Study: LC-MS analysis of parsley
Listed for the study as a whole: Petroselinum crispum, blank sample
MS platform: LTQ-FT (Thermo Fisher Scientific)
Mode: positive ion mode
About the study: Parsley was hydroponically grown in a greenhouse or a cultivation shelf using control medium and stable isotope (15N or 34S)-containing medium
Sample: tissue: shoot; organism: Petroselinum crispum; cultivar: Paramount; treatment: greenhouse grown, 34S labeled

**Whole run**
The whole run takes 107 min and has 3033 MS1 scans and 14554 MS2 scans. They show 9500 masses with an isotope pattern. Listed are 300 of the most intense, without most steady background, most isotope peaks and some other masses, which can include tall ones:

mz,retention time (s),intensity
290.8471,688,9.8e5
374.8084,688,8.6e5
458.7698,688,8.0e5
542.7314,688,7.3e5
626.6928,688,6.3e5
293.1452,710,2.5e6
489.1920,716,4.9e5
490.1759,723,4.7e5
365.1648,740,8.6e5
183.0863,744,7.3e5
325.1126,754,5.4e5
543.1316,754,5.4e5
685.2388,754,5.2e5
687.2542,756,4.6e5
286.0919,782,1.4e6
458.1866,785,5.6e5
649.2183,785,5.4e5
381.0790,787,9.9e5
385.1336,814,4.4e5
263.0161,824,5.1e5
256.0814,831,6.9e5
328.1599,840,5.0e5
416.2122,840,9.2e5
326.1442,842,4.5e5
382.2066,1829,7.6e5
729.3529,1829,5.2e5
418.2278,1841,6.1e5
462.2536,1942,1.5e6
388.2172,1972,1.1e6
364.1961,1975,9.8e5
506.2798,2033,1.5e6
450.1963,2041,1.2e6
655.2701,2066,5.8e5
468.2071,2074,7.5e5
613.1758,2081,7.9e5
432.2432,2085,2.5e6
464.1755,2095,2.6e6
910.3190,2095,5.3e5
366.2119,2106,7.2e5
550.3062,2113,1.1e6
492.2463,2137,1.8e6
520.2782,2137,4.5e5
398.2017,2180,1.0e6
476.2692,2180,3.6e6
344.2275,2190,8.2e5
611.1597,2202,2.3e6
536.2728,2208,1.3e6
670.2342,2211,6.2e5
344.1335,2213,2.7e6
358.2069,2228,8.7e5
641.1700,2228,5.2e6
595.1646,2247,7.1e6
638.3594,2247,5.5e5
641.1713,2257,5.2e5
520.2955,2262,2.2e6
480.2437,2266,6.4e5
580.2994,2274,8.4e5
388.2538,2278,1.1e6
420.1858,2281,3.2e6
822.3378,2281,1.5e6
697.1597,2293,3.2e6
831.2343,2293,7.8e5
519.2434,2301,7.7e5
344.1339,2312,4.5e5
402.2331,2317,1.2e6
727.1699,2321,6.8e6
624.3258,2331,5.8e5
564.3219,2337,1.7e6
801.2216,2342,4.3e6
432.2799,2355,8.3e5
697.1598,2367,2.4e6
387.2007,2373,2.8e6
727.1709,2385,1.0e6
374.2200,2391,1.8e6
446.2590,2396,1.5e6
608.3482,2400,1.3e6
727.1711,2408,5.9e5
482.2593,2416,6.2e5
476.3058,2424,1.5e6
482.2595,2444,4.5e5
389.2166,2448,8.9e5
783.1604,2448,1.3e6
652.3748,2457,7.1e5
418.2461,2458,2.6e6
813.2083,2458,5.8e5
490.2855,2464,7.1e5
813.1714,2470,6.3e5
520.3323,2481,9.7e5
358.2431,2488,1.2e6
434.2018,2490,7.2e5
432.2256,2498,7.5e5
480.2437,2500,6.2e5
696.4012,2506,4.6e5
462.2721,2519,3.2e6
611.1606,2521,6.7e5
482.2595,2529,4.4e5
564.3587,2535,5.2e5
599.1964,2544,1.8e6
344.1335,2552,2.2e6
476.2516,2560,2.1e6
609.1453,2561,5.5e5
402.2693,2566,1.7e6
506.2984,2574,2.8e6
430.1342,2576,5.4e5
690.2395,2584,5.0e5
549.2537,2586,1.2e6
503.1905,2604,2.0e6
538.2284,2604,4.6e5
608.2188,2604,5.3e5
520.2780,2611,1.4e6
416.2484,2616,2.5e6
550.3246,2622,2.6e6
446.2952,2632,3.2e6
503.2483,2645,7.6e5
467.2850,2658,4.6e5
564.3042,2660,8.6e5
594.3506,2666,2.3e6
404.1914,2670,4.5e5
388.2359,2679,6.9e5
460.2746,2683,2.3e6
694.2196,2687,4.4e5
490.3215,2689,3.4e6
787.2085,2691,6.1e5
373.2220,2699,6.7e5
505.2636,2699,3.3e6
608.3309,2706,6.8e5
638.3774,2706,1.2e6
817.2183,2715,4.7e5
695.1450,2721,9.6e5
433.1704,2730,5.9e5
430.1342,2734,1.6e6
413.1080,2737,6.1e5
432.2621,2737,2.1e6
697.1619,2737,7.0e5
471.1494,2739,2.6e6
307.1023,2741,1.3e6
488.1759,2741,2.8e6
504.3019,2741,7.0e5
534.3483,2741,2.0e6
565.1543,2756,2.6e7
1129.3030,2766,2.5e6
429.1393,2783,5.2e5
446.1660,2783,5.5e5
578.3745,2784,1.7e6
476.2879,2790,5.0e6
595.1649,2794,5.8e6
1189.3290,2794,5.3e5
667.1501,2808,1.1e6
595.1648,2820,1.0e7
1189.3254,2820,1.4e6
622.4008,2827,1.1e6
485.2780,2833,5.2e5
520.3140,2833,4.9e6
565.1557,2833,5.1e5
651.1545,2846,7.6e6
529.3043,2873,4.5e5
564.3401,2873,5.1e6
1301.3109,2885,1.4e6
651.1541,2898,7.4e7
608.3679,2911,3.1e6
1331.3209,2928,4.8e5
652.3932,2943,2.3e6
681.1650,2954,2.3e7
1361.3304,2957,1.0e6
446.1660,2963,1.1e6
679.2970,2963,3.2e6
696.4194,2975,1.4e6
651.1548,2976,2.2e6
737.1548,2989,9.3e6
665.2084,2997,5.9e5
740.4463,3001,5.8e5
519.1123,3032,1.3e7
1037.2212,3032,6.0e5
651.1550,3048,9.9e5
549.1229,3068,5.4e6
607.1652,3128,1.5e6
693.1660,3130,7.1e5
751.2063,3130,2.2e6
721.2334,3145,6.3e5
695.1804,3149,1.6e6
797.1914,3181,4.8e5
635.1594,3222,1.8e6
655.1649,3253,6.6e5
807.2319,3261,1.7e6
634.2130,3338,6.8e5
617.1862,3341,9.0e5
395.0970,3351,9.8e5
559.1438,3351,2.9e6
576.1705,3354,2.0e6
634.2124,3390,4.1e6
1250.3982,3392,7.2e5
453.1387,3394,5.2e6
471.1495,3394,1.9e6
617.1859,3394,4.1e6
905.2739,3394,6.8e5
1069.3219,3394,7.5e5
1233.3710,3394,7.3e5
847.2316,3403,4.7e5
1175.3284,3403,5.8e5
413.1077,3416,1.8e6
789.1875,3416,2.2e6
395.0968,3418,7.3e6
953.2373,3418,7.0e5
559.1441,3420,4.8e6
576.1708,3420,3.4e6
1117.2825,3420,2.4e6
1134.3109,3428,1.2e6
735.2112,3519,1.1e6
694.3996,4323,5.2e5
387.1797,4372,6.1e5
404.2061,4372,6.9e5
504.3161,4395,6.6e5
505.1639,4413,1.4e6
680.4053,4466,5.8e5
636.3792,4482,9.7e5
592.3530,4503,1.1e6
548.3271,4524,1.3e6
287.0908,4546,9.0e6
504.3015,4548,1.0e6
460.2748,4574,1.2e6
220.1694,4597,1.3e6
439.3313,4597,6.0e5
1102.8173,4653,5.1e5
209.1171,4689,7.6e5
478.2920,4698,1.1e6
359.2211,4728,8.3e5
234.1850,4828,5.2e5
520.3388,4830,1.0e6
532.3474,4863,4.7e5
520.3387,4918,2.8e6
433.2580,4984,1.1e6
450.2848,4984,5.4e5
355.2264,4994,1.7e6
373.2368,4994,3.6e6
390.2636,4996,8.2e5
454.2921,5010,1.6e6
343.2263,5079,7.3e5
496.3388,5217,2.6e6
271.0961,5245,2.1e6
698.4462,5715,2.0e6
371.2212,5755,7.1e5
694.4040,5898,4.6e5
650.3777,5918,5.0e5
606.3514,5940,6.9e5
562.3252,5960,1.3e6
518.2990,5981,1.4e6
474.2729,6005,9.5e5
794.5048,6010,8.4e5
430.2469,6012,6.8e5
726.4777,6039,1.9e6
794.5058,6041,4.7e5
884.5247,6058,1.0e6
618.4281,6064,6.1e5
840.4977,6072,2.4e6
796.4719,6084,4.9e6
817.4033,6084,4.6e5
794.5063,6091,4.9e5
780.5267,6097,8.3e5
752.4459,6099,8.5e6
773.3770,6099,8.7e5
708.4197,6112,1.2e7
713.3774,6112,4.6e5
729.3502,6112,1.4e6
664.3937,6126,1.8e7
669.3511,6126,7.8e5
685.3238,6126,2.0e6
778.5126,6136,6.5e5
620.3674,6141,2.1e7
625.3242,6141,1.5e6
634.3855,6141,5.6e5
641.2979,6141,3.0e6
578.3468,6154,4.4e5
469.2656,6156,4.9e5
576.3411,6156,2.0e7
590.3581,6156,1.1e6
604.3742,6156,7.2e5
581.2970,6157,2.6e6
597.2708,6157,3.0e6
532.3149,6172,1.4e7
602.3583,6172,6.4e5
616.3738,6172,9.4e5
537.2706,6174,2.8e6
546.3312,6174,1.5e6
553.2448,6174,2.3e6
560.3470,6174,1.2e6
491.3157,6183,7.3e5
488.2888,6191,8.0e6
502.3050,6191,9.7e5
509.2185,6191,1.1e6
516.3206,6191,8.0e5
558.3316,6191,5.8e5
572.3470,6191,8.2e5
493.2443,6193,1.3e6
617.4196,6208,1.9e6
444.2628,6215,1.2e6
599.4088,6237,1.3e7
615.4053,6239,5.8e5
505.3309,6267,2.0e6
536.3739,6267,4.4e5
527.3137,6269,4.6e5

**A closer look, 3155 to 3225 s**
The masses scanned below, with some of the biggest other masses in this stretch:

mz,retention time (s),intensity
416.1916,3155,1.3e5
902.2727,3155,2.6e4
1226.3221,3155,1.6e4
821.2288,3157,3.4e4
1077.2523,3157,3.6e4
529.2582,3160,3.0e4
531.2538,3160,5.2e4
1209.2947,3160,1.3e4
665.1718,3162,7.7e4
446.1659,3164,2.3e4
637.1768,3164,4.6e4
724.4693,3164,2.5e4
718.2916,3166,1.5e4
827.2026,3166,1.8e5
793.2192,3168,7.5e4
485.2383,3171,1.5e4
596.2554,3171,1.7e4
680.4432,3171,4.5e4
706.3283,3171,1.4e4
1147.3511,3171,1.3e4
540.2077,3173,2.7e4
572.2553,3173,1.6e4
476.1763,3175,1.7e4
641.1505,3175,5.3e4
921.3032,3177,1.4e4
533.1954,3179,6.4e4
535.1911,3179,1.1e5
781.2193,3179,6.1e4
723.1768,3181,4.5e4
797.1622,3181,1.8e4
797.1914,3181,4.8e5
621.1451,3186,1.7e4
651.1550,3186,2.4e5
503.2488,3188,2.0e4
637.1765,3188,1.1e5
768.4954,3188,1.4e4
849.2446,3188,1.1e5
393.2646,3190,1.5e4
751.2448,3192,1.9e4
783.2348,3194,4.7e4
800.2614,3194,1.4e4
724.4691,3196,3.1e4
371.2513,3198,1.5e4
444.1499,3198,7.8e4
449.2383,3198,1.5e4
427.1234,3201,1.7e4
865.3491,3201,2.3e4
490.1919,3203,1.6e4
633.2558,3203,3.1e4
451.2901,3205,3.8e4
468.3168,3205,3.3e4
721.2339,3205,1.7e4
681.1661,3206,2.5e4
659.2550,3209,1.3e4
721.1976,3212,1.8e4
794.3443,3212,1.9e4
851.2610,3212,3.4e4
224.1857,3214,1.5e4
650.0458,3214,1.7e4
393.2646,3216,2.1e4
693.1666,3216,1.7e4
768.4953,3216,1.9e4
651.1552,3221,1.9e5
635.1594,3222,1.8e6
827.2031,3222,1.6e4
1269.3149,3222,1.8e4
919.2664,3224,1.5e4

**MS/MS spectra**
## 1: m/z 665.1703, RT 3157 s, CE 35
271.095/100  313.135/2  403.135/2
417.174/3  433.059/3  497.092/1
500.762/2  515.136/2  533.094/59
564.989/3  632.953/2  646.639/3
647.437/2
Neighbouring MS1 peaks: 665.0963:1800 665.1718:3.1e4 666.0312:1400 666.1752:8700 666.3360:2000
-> Ranked ion formulas (unconfirmed): C24H34N4O16P+, score 0.17. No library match.

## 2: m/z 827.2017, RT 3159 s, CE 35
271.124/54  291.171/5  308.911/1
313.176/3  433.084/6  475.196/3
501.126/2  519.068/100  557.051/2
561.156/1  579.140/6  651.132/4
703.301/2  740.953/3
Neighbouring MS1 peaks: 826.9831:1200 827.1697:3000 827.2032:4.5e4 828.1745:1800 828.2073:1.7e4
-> The ion is C39H39O20+. This scan alone may not settle the call. Some main peaks are unassigned, so the spectrum may be mixed.

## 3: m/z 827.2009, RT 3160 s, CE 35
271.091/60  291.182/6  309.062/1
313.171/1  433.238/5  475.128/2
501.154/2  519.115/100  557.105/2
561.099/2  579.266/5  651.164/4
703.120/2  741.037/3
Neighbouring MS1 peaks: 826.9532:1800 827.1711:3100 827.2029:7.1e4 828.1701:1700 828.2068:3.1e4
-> Ion C39H39O20+, likely [M+H]+ of C39H38O20; structure open. This scan alone may not settle the call. Confidence 0.79.
Peaks: 433.238 = C28H33O4+; 519.115 = C24H23O13+

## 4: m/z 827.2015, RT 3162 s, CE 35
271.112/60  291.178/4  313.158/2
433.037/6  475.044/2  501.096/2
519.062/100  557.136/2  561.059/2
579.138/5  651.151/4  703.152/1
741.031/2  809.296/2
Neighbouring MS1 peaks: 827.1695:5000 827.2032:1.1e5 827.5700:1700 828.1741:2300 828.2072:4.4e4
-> Ion C39H39O20+, likely [M+H]+ of C39H38O20; structure open. This scan alone may not settle the call. Confidence 0.78.
Peaks: 271.112 = C20H15O+; 519.062 = C19H19O17+

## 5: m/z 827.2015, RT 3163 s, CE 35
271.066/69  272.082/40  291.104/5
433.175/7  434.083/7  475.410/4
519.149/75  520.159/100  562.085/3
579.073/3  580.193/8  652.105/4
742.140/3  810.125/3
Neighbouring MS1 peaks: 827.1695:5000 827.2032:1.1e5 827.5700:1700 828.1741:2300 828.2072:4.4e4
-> Ion C39H39O20+, likely [M+H]+ of C39H38O20; structure open. This scan alone may not settle the call. Confidence 0.77.
Peaks: 271.066 = C8H15O10+; 519.149 = C25H27O12+; 520.159 = C25H28O12+•

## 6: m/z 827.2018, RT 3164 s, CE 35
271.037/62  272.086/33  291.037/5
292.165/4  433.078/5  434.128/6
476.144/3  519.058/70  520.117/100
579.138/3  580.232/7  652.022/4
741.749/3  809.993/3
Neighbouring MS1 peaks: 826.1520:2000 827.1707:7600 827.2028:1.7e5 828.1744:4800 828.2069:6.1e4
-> Ion C39H39O20+, likely [M+H]+ of C39H38O20; structure open. This scan alone may not settle the call. Confidence 0.79.
Peaks: 433.078 = C20H17O11+; 519.058 = C26H15O12+; 520.117 = C31H20O8+•

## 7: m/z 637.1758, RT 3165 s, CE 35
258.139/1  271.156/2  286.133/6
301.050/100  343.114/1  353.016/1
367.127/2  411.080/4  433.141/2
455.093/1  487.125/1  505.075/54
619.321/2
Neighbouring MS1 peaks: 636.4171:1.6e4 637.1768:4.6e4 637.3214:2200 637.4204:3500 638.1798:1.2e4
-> The ion is C29H33O16+. This scan alone may not settle the call. Confidence 0.95.
Peaks: 505.075 = C26H17O11+

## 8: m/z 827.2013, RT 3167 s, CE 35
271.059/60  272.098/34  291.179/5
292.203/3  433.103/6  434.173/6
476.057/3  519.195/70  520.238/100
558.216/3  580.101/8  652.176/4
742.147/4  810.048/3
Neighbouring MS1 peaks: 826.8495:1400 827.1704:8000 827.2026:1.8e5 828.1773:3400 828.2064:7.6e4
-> Ion C39H39O20+, likely [M+H]+ of C39H38O20; structure open. This scan alone may not settle the call. Confidence 0.78.
Peaks: 271.059 = C15H11O5+

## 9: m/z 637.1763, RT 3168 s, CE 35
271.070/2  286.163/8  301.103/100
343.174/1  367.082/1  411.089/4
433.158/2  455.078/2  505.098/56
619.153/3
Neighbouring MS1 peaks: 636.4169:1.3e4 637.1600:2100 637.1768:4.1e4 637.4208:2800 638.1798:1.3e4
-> Tentative composition C29H33O16+. Confidence 0.59.
Peaks: 301.103 = C24H13+; 505.098 = C23H21O13+

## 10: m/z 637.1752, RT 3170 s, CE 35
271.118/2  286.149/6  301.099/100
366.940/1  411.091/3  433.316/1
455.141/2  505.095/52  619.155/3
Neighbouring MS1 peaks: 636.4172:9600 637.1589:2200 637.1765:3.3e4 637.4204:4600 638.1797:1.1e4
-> The ion is C29H33O16+. This scan alone may not settle the call.

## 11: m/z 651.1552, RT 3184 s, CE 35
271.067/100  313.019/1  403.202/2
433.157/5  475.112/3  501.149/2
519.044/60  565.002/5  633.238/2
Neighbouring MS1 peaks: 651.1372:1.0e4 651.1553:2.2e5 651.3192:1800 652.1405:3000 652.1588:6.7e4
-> The ion is C29H31O17+. This scan alone may not settle the call. Confidence 0.98.
Peaks: 271.067 = C8H15O10+

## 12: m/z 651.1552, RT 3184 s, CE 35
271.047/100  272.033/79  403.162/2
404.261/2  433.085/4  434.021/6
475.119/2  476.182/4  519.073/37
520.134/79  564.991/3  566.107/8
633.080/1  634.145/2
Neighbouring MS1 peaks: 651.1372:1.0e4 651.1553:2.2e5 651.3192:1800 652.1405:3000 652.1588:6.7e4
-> The ion is C29H31O17+. This scan alone may not settle the call. Confidence 0.98.
Peaks: 272.033 = C14H8O6+•; 520.134 = C28H24O10+•

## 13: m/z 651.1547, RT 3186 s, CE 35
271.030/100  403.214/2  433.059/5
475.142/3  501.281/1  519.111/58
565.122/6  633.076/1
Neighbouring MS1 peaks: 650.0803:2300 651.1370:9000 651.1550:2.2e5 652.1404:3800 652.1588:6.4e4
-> The ion is C29H31O17+. This scan alone may not settle the call. Confidence 0.98.
Peaks: 271.030 = C7H11O11+

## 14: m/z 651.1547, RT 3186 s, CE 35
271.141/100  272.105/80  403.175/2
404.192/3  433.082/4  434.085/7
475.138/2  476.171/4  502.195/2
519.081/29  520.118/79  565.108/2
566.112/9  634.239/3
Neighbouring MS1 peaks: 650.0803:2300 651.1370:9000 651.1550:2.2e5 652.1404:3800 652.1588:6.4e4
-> The ion is C29H31O17+. This scan alone may not settle the call.

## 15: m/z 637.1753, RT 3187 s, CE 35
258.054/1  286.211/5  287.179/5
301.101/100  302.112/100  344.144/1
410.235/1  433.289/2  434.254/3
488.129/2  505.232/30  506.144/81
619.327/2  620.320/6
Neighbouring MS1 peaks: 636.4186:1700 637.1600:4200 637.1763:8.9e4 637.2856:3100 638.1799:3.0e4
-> Tentative composition C29H33O16+. This scan alone may not settle the call.

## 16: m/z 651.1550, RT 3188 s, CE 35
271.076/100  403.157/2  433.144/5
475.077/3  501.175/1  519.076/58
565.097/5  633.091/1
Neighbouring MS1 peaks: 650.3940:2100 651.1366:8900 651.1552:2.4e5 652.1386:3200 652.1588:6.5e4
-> The ion is C29H31O17+. This scan alone may not settle the call. Confidence 0.98.
Peaks: 271.076 = C19H11O2+; 519.076 = C23H19O14+; 565.097 = C28H21O13+

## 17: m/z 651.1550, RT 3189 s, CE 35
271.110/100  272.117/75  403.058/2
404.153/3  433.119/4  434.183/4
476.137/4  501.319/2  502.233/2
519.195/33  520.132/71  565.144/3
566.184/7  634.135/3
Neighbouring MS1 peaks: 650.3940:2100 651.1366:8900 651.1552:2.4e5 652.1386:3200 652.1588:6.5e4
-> The ion is C29H31O17+. This scan alone may not settle the call.

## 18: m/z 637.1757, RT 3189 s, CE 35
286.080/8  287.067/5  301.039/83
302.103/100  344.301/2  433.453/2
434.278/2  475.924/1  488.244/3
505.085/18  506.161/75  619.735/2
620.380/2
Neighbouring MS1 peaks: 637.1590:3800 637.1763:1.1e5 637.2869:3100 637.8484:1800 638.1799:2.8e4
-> Tentative composition C29H33O16+. This scan alone may not settle the call.

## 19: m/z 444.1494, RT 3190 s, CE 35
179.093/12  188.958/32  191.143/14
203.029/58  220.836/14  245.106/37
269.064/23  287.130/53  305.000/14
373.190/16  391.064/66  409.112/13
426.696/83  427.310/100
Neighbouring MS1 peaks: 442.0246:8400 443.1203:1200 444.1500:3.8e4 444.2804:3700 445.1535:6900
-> The ion is C19H26NO11+. This scan alone may not settle the call. Some main peaks are unassigned, so the spectrum may be mixed.

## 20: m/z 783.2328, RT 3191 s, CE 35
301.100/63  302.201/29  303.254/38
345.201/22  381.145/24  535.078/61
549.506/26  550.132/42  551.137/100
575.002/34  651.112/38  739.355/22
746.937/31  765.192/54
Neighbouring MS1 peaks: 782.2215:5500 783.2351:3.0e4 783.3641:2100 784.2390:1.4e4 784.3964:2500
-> Tentative composition C35H43O20+.

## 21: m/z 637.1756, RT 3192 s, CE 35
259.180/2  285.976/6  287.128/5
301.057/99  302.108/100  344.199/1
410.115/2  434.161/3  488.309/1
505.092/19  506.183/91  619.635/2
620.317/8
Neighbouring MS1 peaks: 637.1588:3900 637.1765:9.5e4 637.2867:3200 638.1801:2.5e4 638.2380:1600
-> Tentative composition C29H33O16+. This scan alone may not settle the call.

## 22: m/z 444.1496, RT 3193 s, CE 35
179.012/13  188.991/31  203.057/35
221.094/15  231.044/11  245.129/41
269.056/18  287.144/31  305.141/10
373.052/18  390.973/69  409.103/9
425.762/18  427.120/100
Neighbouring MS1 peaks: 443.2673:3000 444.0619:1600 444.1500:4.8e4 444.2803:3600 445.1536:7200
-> The ion is C19H26NO11+. This scan alone may not settle the call. Some main peaks are unassigned, so the spectrum may be mixed.

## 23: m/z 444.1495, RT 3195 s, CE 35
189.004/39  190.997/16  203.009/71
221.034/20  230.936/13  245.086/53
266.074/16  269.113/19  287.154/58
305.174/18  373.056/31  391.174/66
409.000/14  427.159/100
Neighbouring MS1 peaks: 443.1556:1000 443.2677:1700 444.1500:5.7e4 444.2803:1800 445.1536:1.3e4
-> The ion is C19H26NO11+. This scan alone may not settle the call. Some main peaks are unassigned, so the spectrum may be mixed.

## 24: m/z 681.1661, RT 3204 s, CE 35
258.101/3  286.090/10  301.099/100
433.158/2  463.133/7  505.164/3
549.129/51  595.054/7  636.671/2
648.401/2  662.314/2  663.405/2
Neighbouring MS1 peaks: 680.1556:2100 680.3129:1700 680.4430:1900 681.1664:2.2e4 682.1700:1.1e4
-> Tentative composition C30H33O18+. This scan alone may not settle the call.

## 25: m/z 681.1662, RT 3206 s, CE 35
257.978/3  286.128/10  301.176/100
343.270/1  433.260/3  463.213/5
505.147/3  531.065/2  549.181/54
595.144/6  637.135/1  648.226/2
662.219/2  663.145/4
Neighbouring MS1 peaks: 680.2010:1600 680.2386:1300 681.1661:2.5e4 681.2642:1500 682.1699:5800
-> The ion is C30H33O18+. This scan alone may not settle the call. Some main peaks are unassigned, so the spectrum may be mixed.

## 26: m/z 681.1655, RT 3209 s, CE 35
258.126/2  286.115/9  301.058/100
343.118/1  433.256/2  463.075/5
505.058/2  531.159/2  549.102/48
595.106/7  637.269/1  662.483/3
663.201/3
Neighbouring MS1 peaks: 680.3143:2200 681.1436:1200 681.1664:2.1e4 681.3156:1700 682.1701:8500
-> The ion is C30H33O18+. This scan alone may not settle the call.

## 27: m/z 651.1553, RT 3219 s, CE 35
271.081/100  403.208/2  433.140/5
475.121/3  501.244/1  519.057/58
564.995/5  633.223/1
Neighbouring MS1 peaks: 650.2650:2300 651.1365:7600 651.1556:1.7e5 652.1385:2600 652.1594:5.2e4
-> The ion is C29H31O17+. This scan alone may not settle the call. Confidence 0.97.
Peaks: 271.081 = C12H15O7+; 519.057 = C26H15O12+

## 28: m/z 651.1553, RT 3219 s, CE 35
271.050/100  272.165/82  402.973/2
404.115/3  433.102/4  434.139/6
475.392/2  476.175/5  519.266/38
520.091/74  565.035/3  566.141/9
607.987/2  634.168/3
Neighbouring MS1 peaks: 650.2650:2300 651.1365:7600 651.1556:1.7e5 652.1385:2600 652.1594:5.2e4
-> The ion is C29H31O17+. This scan alone may not settle the call. Some main peaks are unassigned, so the spectrum may be mixed.

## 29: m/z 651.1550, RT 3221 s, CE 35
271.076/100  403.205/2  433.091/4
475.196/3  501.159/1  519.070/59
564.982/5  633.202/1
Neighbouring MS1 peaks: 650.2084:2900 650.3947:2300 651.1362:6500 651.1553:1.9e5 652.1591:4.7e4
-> The ion is C29H31O17+. This scan alone may not settle the call. Confidence 0.98.
Peaks: 271.076 = C19H11O2+

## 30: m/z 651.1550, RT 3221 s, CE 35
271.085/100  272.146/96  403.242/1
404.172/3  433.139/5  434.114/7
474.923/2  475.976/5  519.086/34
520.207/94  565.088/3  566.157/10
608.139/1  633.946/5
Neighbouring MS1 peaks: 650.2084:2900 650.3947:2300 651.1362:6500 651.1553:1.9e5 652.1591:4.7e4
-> The ion is C29H31O17+. This scan alone may not settle the call. Some main peaks are unassigned, so the spectrum may be mixed.

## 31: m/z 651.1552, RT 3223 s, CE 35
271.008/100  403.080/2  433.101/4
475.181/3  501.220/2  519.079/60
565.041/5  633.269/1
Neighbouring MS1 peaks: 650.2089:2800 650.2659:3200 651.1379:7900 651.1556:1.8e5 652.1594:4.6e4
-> The ion is C29H31O17+. This scan alone may not settle the call. Confidence 0.97.
Peaks: 271.008 = C10H7O9+; 519.079 = C23H19O14+

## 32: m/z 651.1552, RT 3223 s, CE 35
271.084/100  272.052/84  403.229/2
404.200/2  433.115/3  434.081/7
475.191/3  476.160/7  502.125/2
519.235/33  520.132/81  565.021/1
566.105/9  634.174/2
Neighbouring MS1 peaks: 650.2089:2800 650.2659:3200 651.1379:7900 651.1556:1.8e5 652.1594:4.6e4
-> The ion is C29H31O17+. This scan alone may not settle the call.

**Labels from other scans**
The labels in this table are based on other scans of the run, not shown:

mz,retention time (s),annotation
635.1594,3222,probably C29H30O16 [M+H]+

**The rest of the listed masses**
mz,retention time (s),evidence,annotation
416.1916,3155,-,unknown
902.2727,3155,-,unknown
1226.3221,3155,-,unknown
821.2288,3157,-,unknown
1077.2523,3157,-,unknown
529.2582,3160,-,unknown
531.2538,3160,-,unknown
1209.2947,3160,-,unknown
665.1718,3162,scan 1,unknown
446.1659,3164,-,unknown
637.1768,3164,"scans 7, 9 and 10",probably C29H33O16+
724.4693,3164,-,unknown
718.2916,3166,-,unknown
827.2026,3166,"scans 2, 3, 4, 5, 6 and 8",probably C39H38O20 [M+H]+
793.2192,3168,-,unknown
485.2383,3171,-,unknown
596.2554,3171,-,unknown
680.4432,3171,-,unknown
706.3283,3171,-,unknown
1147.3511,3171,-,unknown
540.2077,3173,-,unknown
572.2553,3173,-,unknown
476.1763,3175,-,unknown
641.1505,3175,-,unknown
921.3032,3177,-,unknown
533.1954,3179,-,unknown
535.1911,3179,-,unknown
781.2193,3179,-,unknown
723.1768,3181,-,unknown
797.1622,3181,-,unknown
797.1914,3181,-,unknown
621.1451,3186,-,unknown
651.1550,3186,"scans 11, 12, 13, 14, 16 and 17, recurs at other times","probably C29H31O17+ (perhaps background, or a peak's tail)"
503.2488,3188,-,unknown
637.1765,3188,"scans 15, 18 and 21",tentatively C29H33O16+
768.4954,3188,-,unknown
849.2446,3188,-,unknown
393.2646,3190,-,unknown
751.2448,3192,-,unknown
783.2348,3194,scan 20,tentatively C35H43O20+
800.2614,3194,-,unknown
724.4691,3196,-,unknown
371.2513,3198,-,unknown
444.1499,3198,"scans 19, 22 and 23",probably C19H26NO11+ (the spectrum may be mixed)
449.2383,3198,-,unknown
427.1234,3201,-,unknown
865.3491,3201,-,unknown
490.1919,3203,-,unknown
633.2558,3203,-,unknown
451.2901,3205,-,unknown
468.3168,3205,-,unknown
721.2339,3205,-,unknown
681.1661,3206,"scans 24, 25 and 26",tentatively C30H33O18+
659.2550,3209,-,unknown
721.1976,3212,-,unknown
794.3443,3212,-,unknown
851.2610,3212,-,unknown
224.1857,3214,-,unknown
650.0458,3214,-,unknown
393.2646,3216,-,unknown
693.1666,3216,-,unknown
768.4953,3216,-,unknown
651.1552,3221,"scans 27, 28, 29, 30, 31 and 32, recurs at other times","probably C29H31O17+ (perhaps background, or a peak's tail)"
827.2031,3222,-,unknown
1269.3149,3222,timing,probably [2M+H]+ of the molecule that gives 635.1594 (C29H30O16)
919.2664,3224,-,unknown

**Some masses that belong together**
- At 3222 s, 2 masses probably come from one molecule, C29H30O16: 635.1594 [M+H]+ and 1269.3149 [2M+H]+.